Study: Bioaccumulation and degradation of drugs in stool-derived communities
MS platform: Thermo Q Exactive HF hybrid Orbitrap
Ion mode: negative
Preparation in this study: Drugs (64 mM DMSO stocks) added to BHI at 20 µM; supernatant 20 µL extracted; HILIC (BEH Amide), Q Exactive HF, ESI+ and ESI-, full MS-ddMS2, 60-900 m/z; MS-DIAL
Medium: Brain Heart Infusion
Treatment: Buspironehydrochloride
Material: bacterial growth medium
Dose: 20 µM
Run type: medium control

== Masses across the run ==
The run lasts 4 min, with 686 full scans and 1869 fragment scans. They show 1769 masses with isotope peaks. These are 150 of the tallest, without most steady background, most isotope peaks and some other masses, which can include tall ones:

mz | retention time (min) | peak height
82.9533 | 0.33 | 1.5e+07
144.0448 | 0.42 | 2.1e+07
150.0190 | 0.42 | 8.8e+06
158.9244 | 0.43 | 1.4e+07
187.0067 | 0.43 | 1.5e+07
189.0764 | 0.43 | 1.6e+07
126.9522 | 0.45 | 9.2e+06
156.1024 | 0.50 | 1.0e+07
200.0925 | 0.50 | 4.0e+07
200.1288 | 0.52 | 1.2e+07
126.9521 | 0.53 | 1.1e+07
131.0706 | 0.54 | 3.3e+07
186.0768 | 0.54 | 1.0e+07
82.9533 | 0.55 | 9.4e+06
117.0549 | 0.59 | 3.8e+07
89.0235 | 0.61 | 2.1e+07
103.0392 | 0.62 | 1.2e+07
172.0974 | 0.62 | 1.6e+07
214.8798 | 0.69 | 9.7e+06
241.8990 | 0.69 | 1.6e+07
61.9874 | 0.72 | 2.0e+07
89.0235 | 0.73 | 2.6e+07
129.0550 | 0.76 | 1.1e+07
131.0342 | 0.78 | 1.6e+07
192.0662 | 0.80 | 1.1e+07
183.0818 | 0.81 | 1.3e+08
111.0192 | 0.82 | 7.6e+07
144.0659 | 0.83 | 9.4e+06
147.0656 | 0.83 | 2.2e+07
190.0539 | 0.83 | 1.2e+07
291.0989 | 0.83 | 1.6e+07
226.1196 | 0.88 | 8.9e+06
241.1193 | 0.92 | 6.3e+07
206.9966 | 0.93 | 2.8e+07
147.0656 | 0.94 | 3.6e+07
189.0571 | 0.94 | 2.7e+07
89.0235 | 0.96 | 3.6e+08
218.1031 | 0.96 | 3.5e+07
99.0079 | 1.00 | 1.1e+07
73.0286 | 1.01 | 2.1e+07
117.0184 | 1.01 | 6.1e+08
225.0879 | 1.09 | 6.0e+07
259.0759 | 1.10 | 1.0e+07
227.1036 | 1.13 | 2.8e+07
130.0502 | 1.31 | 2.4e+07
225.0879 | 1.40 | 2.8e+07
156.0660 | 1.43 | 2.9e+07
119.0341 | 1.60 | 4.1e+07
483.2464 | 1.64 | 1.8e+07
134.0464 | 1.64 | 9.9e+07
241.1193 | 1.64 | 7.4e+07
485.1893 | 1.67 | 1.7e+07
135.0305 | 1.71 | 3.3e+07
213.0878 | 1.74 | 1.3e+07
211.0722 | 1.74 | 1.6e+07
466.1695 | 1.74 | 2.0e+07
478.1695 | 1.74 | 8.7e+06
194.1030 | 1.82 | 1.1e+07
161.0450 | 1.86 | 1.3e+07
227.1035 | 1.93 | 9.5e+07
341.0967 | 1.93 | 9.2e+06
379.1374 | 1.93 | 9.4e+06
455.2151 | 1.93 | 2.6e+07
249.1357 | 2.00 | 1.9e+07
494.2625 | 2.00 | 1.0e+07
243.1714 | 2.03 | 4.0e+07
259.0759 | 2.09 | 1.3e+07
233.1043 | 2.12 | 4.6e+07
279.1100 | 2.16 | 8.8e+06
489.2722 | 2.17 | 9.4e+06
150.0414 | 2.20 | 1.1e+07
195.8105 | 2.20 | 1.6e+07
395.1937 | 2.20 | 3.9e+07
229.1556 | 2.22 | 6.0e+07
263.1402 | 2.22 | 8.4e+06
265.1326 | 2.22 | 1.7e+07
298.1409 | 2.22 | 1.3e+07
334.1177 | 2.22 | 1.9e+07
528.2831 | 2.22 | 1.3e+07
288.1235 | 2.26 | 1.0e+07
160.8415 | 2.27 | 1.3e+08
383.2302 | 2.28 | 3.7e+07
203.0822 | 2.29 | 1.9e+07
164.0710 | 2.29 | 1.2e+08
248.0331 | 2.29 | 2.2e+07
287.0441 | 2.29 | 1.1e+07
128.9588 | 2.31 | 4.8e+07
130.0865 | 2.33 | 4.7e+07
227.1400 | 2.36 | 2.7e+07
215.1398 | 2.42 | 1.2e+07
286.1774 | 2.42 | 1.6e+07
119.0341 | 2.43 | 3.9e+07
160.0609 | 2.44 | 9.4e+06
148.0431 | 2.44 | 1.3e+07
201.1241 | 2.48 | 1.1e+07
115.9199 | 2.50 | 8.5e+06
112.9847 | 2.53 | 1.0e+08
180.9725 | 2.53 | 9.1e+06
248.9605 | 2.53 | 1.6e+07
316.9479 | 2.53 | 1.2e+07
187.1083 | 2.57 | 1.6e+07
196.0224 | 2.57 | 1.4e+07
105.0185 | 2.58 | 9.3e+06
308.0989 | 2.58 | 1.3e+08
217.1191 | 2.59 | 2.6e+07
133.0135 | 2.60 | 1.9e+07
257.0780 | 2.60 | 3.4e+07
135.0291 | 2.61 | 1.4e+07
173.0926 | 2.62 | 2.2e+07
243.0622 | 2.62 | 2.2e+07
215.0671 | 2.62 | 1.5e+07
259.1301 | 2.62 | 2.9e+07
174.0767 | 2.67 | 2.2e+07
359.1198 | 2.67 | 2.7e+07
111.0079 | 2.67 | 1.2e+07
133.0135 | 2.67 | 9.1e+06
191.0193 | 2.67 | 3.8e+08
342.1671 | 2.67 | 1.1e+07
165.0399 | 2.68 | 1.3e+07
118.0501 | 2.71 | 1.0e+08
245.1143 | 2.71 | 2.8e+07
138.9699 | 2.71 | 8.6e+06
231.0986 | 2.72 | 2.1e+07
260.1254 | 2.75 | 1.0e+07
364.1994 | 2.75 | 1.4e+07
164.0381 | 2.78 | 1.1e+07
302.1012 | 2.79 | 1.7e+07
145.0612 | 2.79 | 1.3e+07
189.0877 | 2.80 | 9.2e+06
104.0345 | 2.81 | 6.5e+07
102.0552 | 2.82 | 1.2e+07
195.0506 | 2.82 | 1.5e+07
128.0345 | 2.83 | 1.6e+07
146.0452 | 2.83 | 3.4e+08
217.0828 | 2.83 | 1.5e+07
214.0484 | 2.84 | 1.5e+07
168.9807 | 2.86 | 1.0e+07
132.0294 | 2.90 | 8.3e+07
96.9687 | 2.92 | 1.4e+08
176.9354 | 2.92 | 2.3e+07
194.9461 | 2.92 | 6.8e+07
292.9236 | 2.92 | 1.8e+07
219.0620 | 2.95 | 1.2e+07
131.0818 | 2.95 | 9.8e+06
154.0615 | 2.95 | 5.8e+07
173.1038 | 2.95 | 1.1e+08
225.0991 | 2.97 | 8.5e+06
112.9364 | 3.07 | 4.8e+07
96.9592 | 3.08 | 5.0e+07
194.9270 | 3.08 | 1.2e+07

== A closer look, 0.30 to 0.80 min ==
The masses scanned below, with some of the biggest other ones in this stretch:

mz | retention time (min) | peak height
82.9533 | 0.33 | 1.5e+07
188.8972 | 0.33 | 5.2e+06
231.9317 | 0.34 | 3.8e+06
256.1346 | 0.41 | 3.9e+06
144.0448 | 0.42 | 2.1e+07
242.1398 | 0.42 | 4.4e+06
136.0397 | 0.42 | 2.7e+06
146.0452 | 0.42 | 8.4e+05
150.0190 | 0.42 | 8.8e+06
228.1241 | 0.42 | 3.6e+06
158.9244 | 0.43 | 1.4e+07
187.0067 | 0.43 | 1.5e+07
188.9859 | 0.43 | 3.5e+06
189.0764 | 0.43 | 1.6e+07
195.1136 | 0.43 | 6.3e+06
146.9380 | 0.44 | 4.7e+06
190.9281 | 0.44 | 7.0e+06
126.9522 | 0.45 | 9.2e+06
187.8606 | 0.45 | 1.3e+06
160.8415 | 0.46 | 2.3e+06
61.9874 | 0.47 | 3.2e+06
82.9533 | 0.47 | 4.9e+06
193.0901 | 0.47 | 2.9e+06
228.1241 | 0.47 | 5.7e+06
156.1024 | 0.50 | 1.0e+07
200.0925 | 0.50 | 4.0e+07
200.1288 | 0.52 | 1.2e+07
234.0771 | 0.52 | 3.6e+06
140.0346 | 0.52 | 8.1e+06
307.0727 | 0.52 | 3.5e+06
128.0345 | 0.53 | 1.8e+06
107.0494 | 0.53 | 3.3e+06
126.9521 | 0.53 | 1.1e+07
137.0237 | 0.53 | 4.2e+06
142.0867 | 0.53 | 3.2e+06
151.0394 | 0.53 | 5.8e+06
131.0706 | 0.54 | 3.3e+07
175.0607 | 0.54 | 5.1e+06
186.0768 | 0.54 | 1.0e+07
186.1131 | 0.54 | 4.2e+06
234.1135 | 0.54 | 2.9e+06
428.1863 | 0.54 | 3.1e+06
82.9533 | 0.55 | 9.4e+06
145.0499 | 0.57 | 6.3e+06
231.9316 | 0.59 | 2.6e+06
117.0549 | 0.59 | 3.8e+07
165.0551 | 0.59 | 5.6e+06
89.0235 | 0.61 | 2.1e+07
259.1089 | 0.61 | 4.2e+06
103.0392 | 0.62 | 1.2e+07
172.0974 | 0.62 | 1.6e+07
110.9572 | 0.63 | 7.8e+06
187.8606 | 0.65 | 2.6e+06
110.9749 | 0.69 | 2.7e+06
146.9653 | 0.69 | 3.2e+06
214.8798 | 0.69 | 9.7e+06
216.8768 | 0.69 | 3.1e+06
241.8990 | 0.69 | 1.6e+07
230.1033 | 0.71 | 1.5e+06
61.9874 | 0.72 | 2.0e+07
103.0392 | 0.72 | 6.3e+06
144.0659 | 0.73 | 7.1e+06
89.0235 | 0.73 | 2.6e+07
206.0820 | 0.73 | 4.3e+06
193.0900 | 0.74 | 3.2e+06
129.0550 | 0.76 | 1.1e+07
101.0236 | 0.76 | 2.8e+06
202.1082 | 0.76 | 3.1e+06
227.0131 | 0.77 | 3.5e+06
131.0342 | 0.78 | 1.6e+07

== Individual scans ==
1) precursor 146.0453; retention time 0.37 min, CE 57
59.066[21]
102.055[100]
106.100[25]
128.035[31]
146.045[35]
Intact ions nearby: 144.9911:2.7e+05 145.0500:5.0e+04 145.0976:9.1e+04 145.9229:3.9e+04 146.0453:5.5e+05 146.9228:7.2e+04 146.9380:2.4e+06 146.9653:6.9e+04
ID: [M-H]- of C5H9NO4: glutamic acid, NC(CCC(=O)O)C(=O)O. (p = 0.92). Class: Carboxylic acids and derivatives.
Assigned peaks:
  146.045 C5H8NO4- precursor
  128.035 C5H6NO3- loss of H2O
  102.055 C4H8NO2- loss of CO2
Structure candidates for C5H9NO4 [M-H]-, most likely first:
  0.92 glutamic acid, NC(CCC(=O)O)C(=O)O
  0.08 something else

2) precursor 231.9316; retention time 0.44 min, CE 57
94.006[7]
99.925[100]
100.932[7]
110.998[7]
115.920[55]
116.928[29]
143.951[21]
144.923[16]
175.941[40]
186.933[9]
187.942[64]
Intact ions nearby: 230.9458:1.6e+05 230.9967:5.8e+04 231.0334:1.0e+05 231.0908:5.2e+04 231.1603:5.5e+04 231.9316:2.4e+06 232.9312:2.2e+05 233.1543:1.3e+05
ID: Reads as inorganic or metal-containing ion. (p = 0.80)

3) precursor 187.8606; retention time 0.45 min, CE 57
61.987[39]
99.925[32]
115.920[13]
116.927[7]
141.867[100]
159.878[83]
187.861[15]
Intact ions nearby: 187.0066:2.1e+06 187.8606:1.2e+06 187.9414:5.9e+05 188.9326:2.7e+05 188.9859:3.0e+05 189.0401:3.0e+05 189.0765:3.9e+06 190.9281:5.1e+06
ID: Reads as inorganic or metal-containing ion. (p = 0.80)

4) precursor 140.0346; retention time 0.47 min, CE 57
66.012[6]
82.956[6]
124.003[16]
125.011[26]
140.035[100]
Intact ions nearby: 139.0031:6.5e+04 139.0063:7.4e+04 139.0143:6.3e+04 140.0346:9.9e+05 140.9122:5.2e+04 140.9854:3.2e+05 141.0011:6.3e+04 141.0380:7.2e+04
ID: C6H6NO3-; most likely C6H7NO3 as [M-H]-. No structure assigned. (p = 0.73).
Structure candidates for C6H7NO3 [M-H]-, most likely first:
  0.11 3-ethanimidoyloxolane-2,4-dione, CC(=N)C1C(=O)COC1=O
  0.04 4-hydroxy-3-methoxy-1H-pyridin-2-one, COc1c(O)cc[nH]c1=O
  0.03 3-hydroxy-2-methoxy-1H-pyridin-4-one, COc1[nH]ccc(=O)c1O
  0.82 something else

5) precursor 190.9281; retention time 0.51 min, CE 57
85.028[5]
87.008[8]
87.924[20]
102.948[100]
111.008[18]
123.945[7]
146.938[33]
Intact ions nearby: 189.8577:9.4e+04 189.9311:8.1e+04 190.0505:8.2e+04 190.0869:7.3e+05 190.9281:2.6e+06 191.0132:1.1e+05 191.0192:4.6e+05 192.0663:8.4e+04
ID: Reads as inorganic or metal-containing ion. (p = 0.80)

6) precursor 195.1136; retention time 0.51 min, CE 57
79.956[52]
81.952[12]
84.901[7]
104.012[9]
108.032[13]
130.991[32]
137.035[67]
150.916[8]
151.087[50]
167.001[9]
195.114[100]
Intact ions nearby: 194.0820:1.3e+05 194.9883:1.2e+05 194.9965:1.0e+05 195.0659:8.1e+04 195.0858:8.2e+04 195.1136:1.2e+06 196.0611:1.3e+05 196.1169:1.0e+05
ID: C10H15N2O2-; most likely C10H16N2O2 as [M-H]-. No structure assigned. A better scan would help confirm this. (p = 0.75).
Assigned peaks:
  195.114 C10H15N2O2- precursor
  151.087 C8H11N2O- loss of C2H4O
  137.035 C6H5N2O2- loss of C4H10
Structure candidates for C10H16N2O2 [M-H]-, most likely first:
  0.10 CC(C)Cc1ncc(C(C)O)[nH]c1=O (in silico)
  0.03 CC(C)Cc1cnc(C(C)O)c(=O)[nH]1 (in silico)
  0.87 something else

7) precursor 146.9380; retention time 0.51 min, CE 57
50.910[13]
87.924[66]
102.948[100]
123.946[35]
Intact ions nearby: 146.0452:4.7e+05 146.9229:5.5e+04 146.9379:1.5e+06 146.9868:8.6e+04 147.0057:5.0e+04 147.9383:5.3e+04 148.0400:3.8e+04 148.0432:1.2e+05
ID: Likely iron adduct ion: FeC2H3O4-. (p = 0.96)

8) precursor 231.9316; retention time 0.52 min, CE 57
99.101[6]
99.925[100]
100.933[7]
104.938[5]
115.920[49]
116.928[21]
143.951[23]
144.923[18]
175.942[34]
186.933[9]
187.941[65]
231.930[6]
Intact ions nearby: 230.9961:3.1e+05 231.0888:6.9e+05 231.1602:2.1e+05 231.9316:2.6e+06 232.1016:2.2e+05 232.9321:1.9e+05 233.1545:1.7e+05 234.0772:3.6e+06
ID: Reads as inorganic or metal-containing ion. (p = 0.80)

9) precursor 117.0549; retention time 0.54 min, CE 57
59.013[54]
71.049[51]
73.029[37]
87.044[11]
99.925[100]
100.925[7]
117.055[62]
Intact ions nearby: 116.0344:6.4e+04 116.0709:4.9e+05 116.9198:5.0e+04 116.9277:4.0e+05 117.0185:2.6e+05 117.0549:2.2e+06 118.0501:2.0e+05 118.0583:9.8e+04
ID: Composition C5H9O3-; not identified further. (p = 0.99).
Assigned peaks:
  117.055 C5H9O3- precursor
  87.044 C4H7O2- loss of CH2O
  73.029 C3H5O2- loss of C2H4O
  71.049 C4H7O- loss of CH2O2
  59.013 C2H3O2- loss of C3H6O

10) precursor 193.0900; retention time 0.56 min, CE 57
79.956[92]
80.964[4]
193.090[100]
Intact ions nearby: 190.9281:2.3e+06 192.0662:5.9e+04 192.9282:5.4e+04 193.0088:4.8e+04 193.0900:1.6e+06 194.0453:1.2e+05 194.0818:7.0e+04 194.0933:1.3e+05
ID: [M-H]- of C8H18O3S; best candidate, uncertain: octane-1-sulfonic acid, CCCCCCCCS(=O)(=O)O. (p = 0.52). Class: Organic sulfonic acids and derivatives.
Assigned peaks:
  193.090 C8H17O3S- precursor
  80.964 HO3S-
Structure candidates for C8H18O3S [M-H]-, most likely first:
  0.52 octane-1-sulfonic acid, CCCCCCCCS(=O)(=O)O
  0.48 something else

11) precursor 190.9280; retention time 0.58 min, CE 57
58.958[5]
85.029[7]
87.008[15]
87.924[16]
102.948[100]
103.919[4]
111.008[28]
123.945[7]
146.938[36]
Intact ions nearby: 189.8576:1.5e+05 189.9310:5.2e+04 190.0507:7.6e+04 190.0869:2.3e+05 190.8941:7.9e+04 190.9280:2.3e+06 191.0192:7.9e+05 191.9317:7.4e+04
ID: Reads as inorganic or metal-containing ion. (p = 0.80)

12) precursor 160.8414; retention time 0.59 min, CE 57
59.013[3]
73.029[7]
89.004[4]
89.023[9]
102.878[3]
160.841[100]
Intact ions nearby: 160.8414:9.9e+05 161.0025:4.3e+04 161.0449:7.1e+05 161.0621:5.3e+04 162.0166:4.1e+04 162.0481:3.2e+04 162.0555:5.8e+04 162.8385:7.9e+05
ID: Reads as inorganic or metal-containing ion. A better scan would help confirm this. (p = 0.78)

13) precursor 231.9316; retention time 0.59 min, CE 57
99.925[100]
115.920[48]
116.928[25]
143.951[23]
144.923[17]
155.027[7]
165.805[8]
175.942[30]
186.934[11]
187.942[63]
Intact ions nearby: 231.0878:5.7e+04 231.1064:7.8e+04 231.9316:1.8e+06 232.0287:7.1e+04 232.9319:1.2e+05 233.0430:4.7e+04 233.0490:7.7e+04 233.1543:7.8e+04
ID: Reads as inorganic or metal-containing ion. (p = 0.80)

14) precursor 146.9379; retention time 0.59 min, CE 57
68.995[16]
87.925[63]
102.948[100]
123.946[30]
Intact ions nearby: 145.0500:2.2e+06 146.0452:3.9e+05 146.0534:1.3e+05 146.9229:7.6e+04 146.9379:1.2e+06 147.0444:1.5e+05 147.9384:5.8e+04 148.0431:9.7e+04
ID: Likely iron adduct ion: FeC2H3O4-. (p = 0.96)

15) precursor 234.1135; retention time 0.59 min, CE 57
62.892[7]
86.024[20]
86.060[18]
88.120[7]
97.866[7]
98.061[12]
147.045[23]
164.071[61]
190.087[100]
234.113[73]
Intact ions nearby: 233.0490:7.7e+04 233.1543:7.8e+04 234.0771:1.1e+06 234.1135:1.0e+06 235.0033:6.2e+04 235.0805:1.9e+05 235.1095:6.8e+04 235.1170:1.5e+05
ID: Likely Phe-C4:0, CCCC(=O)NC(Cc1ccccc1)C(=O)O (C13H17NO3, [M-H]-). (p = 0.77) The spectrum may be mixed.
Assigned peaks:
  234.113 C13H16NO3- precursor
  190.087 C11H12NO2- loss of C2H4O
  164.071 C9H10NO2- loss of C4H6O
  147.045 C9H7O2- loss of C4H9NO
  98.061 C5H8NO-
  86.060 C4H8NO-
  86.024 C3H4NO2-
Structure candidates for C13H17NO3 [M-H]-, most likely first:
  0.77 Phe-C4:0, CCCC(=O)NC(Cc1ccccc1)C(=O)O
  0.10 2-(2-methylpropanoylamino)-3-phenylpropanoic acid, CC(C)C(=O)NC(Cc1ccccc1)C(=O)O
  0.13 something else

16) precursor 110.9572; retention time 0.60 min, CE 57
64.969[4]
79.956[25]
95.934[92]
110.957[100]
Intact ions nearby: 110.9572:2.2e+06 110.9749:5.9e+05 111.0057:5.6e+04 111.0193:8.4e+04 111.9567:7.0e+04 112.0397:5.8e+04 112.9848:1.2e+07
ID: [M-H]- of CH4O2S2; best candidate, uncertain: (sulfanylsulfonyl)methane, CS(=O)(=O)S. (p = 0.53). Class: Sulfonyls.
Assigned peaks:
  110.957 CH3O2S2- precursor
  64.969 HO2S- loss of CH2S
Structure candidates for CH4O2S2 [M-H]-, most likely first:
  0.53 (sulfanylsulfonyl)methane, CS(=O)(=O)S
  0.14 sulfinosulfanylmethane, CSS(=O)O
  0.33 something else

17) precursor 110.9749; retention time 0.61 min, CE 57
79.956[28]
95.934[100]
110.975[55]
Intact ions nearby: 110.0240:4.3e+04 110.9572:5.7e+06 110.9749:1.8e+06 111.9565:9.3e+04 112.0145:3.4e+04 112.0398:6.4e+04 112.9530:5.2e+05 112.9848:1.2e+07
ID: Reads as inorganic or metal-containing ion. (p = 0.80) The spectrum may be mixed.

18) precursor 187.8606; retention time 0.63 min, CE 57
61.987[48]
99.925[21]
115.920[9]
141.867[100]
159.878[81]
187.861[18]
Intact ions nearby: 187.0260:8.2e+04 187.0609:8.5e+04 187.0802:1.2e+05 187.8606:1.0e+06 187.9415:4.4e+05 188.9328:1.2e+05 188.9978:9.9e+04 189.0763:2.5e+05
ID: Reads as inorganic or metal-containing ion. (p = 0.80)

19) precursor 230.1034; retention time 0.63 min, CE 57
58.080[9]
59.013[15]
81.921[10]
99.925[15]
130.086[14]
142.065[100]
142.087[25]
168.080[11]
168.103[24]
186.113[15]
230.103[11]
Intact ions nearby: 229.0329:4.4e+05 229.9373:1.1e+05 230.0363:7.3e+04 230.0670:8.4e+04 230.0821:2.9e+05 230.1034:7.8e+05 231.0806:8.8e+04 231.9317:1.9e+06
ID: C10H16NO5-; most likely C10H17NO5 as [M-H]-. No structure assigned.

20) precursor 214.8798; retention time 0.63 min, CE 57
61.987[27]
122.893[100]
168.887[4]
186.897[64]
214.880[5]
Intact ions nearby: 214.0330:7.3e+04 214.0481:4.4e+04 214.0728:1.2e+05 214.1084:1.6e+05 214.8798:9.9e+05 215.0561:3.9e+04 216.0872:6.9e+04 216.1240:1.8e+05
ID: Reads as inorganic or metal-containing ion. (p = 0.80)

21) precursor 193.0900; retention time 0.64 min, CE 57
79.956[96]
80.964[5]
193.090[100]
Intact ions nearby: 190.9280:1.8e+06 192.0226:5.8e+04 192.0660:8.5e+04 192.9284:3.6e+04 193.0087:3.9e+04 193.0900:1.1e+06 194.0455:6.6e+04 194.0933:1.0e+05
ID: [M-H]- of C8H18O3S; best candidate, uncertain: octane-1-sulfonic acid, CCCCCCCCS(=O)(=O)O. (p = 0.52).
Assigned peaks:
  193.090 C8H17O3S- precursor
  80.964 HO3S-
Structure candidates for C8H18O3S [M-H]-, most likely first:
  0.52 octane-1-sulfonic acid, CCCCCCCCS(=O)(=O)O
  0.48 something else

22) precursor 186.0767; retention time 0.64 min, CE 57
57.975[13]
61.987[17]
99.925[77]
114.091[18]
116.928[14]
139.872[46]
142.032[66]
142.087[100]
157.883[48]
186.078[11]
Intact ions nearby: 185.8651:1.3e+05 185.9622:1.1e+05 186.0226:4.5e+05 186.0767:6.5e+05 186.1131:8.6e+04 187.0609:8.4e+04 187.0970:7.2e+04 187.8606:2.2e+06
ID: Ion formula probably C8H12NO4-. Some main peaks are unassigned, so the spectrum may be mixed. The spectrum may be mixed.

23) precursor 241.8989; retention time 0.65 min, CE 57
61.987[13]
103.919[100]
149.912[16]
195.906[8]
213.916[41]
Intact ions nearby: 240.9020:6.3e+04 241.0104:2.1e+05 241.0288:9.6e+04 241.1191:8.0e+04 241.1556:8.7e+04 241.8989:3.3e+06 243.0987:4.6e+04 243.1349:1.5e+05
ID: Reads as inorganic or metal-containing ion. (p = 0.80)

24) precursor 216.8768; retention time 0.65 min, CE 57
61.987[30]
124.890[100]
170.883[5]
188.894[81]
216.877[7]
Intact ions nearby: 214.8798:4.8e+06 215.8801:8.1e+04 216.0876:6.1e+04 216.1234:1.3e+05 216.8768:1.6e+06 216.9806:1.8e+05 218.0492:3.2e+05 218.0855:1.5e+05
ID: Reads as inorganic or metal-containing ion. (p = 0.80)

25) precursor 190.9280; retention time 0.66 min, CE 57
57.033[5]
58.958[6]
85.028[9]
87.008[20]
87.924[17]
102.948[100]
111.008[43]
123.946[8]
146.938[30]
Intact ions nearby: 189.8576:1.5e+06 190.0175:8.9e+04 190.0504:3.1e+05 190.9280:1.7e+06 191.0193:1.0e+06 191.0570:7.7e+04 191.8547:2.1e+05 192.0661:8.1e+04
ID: Reads as inorganic or metal-containing ion. (p = 0.80)

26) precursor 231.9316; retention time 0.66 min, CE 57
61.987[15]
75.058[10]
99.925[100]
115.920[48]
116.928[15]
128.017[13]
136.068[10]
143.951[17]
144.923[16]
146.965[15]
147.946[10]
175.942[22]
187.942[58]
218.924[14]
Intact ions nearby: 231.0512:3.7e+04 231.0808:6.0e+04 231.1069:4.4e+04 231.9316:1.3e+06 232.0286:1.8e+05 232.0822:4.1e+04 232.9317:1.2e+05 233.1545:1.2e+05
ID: Reads as inorganic or metal-containing ion. (p = 0.80)

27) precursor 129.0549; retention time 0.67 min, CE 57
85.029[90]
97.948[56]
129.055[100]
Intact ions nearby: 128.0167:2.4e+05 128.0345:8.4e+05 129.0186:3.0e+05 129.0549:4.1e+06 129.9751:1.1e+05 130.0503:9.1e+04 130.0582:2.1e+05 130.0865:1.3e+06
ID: C6H9O3-; most likely C6H10O3 as [M-H]-. No structure assigned. A better scan would help confirm this. (p = 0.73).
Assigned peaks:
  129.055 C6H9O3- precursor
  85.029 C4H5O2- loss of C2H4O
Structure candidates for C6H10O3 [M-H]-, most likely first:
  0.28 2-Oxohexanoic acid, CCCCC(=O)C(=O)O
  0.03 4-hydroxy-2-methylidenepentanoic acid, C=C(CC(C)O)C(=O)O
  0.69 something else

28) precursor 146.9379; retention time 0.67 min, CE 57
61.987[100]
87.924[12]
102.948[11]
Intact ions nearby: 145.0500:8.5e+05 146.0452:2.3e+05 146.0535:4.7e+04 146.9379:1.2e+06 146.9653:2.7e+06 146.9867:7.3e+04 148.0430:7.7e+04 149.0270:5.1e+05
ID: Reads as inorganic or metal-containing ion. A better scan would help confirm this. (p = 0.78) The spectrum may be mixed.

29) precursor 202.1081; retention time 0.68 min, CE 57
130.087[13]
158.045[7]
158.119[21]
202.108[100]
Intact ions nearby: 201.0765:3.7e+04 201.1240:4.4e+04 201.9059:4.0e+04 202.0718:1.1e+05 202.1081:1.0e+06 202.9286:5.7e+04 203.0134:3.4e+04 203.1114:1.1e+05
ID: C9H16NO4-; most likely C9H17NO4 as [M-H]-. No structure assigned. (p = 0.79).
Assigned peaks:
  202.108 C9H16NO4- precursor
  158.119 C8H16NO2- loss of CO2
  158.045 C6H8NO4- loss of C3H8
  130.087 C6H12NO2- loss of C3H4O2
Structure candidates for C9H17NO4 [M-H]-, most likely first:
  0.21 N-Lactoyl-leucine (N-Lac-Leu), CC(C)CC(NC(=O)C(C)O)C(=O)O
  0.05 6-(2-carboxyethylamino)hexanoic acid, O=C(O)CCCCCNCCC(=O)O
  0.74 something else

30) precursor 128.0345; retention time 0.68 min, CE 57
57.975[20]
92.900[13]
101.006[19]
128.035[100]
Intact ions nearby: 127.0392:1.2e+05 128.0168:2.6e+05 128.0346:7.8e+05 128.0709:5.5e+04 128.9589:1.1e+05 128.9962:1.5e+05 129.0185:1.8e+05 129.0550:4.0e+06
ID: Ion formula probably C5H6NO3-. A better scan would help confirm this.

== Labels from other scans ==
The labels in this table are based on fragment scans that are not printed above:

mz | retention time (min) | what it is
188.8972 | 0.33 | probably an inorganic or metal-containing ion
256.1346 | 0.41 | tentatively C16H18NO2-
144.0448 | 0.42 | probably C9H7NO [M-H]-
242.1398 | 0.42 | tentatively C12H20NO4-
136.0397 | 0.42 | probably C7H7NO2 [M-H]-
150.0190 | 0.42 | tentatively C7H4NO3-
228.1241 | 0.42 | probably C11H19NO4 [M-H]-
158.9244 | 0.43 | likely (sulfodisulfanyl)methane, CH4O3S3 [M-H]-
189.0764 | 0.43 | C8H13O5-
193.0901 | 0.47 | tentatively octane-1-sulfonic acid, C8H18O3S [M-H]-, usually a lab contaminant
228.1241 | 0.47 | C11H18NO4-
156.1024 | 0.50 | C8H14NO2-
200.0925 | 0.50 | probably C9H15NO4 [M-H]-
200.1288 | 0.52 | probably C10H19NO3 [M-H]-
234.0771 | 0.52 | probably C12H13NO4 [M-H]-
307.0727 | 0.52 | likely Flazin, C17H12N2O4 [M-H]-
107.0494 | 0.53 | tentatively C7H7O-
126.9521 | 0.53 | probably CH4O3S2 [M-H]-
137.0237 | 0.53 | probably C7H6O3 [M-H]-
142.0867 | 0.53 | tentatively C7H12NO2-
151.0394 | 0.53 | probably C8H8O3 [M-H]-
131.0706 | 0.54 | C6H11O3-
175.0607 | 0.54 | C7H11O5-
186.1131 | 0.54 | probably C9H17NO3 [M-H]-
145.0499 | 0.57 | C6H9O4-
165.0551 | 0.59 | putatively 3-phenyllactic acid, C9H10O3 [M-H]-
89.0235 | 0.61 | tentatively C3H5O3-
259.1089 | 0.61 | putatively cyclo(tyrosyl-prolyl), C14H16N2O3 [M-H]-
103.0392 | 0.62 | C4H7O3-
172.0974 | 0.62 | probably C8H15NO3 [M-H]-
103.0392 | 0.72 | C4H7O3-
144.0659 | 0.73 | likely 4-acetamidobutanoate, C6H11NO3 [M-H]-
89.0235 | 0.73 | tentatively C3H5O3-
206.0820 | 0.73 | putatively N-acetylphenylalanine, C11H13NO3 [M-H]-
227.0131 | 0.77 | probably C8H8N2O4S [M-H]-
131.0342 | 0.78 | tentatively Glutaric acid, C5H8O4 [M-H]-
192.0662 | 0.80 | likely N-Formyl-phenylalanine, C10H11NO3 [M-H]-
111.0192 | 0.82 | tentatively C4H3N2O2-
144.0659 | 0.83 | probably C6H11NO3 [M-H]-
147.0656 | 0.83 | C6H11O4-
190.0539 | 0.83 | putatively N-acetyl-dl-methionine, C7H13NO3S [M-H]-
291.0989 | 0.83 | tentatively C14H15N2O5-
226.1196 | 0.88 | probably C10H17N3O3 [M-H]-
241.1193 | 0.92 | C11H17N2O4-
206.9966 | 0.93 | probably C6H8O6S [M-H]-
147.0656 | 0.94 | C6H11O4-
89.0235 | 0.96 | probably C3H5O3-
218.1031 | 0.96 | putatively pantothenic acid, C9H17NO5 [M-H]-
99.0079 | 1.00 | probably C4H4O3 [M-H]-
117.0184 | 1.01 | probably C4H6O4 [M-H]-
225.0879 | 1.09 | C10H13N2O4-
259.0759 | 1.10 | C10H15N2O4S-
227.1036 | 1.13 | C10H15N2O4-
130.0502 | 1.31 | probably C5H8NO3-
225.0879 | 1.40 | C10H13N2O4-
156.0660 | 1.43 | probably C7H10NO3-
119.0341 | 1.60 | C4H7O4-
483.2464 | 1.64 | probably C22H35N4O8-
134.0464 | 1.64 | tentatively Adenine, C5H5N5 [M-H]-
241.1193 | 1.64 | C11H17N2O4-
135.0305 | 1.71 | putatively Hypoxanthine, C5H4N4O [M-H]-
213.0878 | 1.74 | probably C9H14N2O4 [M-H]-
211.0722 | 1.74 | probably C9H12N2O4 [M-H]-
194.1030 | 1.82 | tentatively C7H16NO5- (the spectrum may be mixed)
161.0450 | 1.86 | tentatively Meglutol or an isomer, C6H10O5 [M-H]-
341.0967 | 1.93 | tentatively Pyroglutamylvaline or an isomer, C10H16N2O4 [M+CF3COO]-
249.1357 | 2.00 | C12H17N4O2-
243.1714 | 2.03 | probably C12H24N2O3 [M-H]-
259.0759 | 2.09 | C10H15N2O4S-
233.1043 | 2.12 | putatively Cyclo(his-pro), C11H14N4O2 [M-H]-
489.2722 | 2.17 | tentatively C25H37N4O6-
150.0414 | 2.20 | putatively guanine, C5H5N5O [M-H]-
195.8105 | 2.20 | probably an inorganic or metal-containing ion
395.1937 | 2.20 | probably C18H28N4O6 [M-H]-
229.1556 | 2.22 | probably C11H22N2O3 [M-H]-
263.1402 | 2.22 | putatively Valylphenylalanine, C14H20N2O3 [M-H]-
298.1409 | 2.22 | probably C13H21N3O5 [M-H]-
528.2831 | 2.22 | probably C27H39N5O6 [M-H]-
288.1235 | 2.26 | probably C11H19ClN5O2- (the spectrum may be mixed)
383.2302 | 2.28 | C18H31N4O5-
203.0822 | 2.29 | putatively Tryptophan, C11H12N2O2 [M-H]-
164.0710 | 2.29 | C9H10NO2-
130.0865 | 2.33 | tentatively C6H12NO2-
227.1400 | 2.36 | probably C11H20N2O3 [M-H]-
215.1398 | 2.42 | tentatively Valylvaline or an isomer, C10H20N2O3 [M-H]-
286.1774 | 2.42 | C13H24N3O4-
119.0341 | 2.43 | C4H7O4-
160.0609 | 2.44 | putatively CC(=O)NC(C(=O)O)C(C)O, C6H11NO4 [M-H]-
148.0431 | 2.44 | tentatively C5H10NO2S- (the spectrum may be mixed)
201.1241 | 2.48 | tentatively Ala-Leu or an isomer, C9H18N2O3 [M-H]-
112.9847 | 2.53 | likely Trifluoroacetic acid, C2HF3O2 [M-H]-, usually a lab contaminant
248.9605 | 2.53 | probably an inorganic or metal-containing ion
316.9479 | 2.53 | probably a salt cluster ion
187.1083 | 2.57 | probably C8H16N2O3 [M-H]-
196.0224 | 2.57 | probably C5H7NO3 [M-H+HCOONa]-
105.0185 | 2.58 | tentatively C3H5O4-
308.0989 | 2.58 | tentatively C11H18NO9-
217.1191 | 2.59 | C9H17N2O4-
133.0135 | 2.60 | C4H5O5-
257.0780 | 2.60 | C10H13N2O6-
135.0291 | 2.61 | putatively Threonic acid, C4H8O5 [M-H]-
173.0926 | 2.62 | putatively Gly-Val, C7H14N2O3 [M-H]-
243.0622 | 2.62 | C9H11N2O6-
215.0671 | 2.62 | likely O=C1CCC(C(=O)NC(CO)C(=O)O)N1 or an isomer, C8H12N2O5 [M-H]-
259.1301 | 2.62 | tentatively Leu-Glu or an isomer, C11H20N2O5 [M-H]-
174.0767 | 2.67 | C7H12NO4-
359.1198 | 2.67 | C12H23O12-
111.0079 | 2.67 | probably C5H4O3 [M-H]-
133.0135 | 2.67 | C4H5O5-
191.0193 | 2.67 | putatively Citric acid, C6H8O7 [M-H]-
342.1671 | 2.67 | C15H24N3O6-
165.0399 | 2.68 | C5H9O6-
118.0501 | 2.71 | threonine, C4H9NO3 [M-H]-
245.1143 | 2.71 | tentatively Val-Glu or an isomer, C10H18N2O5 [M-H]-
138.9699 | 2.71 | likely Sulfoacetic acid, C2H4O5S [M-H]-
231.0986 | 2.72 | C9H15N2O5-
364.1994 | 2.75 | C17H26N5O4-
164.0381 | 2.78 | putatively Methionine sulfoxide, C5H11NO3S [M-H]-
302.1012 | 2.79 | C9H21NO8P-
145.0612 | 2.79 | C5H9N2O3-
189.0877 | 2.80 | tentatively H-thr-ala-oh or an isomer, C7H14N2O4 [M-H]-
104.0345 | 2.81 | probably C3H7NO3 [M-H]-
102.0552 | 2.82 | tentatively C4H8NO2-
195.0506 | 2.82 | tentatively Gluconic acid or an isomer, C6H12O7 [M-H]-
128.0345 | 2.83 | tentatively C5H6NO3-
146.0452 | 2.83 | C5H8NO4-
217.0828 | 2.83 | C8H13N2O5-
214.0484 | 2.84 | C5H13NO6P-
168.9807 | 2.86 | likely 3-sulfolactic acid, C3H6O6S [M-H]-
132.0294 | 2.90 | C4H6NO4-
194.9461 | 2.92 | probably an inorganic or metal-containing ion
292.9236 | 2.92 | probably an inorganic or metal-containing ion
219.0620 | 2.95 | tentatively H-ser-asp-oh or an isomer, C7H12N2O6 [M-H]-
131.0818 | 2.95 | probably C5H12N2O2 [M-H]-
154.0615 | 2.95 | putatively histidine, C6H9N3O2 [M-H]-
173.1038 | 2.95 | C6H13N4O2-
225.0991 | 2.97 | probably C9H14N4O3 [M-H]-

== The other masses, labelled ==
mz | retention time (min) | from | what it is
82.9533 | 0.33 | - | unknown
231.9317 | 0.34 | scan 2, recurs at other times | probably an inorganic or metal-containing ion (perhaps background, or a peak's tail)
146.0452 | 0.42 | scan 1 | glutamic acid, C5H9NO4 [M-H]-
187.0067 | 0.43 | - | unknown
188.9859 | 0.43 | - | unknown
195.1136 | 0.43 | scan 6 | probably C10H16N2O2 [M-H]-
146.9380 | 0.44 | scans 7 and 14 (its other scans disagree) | probably an iron adduct ion
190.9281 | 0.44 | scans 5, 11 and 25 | probably an inorganic or metal-containing ion
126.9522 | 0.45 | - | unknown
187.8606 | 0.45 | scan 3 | probably an inorganic or metal-containing ion
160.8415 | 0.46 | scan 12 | probably an inorganic or metal-containing ion
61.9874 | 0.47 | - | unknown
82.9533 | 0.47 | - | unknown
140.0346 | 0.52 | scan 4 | probably C6H7NO3 [M-H]-
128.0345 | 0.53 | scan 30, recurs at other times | tentatively C5H6NO3- (perhaps background, or a peak's tail)
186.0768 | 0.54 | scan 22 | tentatively C8H12NO4- (the spectrum may be mixed)
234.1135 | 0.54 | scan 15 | likely Phe-C4:0, C13H17NO3 [M-H]- (the spectrum may be mixed)
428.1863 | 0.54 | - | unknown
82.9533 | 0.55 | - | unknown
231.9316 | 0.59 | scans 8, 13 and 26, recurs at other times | probably an inorganic or metal-containing ion (perhaps background, or a peak's tail)
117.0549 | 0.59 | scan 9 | C5H9O3-
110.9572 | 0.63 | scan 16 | tentatively (sulfanylsulfonyl)methane, CH4O2S2 [M-H]-
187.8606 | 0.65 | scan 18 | probably an inorganic or metal-containing ion
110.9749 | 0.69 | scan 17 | probably an inorganic or metal-containing ion
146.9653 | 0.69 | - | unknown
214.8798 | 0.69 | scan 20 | probably an inorganic or metal-containing ion
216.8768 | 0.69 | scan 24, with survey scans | probably an isotope peak of 214.8798
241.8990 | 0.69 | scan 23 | probably an inorganic or metal-containing ion
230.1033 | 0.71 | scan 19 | probably C10H17NO5 [M-H]-
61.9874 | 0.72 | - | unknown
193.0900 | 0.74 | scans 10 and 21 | tentatively octane-1-sulfonic acid, C8H18O3S [M-H]-, usually a lab contaminant
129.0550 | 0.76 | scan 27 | probably C6H10O3 [M-H]-
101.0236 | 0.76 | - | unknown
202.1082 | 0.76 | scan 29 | probably C9H17NO4 [M-H]-
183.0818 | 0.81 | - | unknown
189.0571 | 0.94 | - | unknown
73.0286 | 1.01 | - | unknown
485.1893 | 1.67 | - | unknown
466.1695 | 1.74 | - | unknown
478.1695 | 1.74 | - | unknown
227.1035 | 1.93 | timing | probably [M-H]- of the molecule that gives 341.0967 (tentatively Pyroglutamylvaline or an isomer)
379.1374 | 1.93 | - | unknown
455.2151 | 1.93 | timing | probably [2M-H]- of the molecule that gives 341.0967 (tentatively Pyroglutamylvaline or an isomer)
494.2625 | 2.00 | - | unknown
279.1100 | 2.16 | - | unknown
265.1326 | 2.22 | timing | probably [M+Cl]- of the molecule that gives 229.1556 (C11H22N2O3)
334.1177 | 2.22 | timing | probably [M+Cl]- of the molecule that gives 298.1409 (C13H21N3O5)
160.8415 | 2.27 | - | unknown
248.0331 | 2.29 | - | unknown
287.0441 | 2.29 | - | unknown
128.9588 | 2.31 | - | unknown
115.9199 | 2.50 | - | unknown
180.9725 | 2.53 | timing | probably [M-H+HCOONa]- of the molecule that gives 112.9847 (likely Trifluoroacetic acid), usually a lab contaminant
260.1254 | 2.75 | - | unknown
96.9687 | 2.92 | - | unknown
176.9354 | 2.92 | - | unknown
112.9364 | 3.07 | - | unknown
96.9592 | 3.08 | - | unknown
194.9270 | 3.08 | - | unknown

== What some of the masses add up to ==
- At 1.93 min, 3 masses probably come from one molecule, tentatively Pyroglutamylvaline or an isomer (C10H16N2O4): 341.0967 [M+CF3COO]-, 227.1035 [M-H]- and 455.2151 [2M-H]-.
- At 2.22 min, 2 masses probably come from one molecule, C11H22N2O3: 229.1556 [M-H]- and 265.1326 [M+Cl]-.
- At 2.22 min, 2 masses probably come from one molecule, C13H21N3O5: 298.1409 [M-H]- and 334.1177 [M+Cl]-.
- At 2.53 min, 2 masses probably come from one molecule, likely Trifluoroacetic acid (C2HF3O2), usually a lab contaminant: 112.9847 [M-H]- and 180.9725 [M-H+HCOONa]-.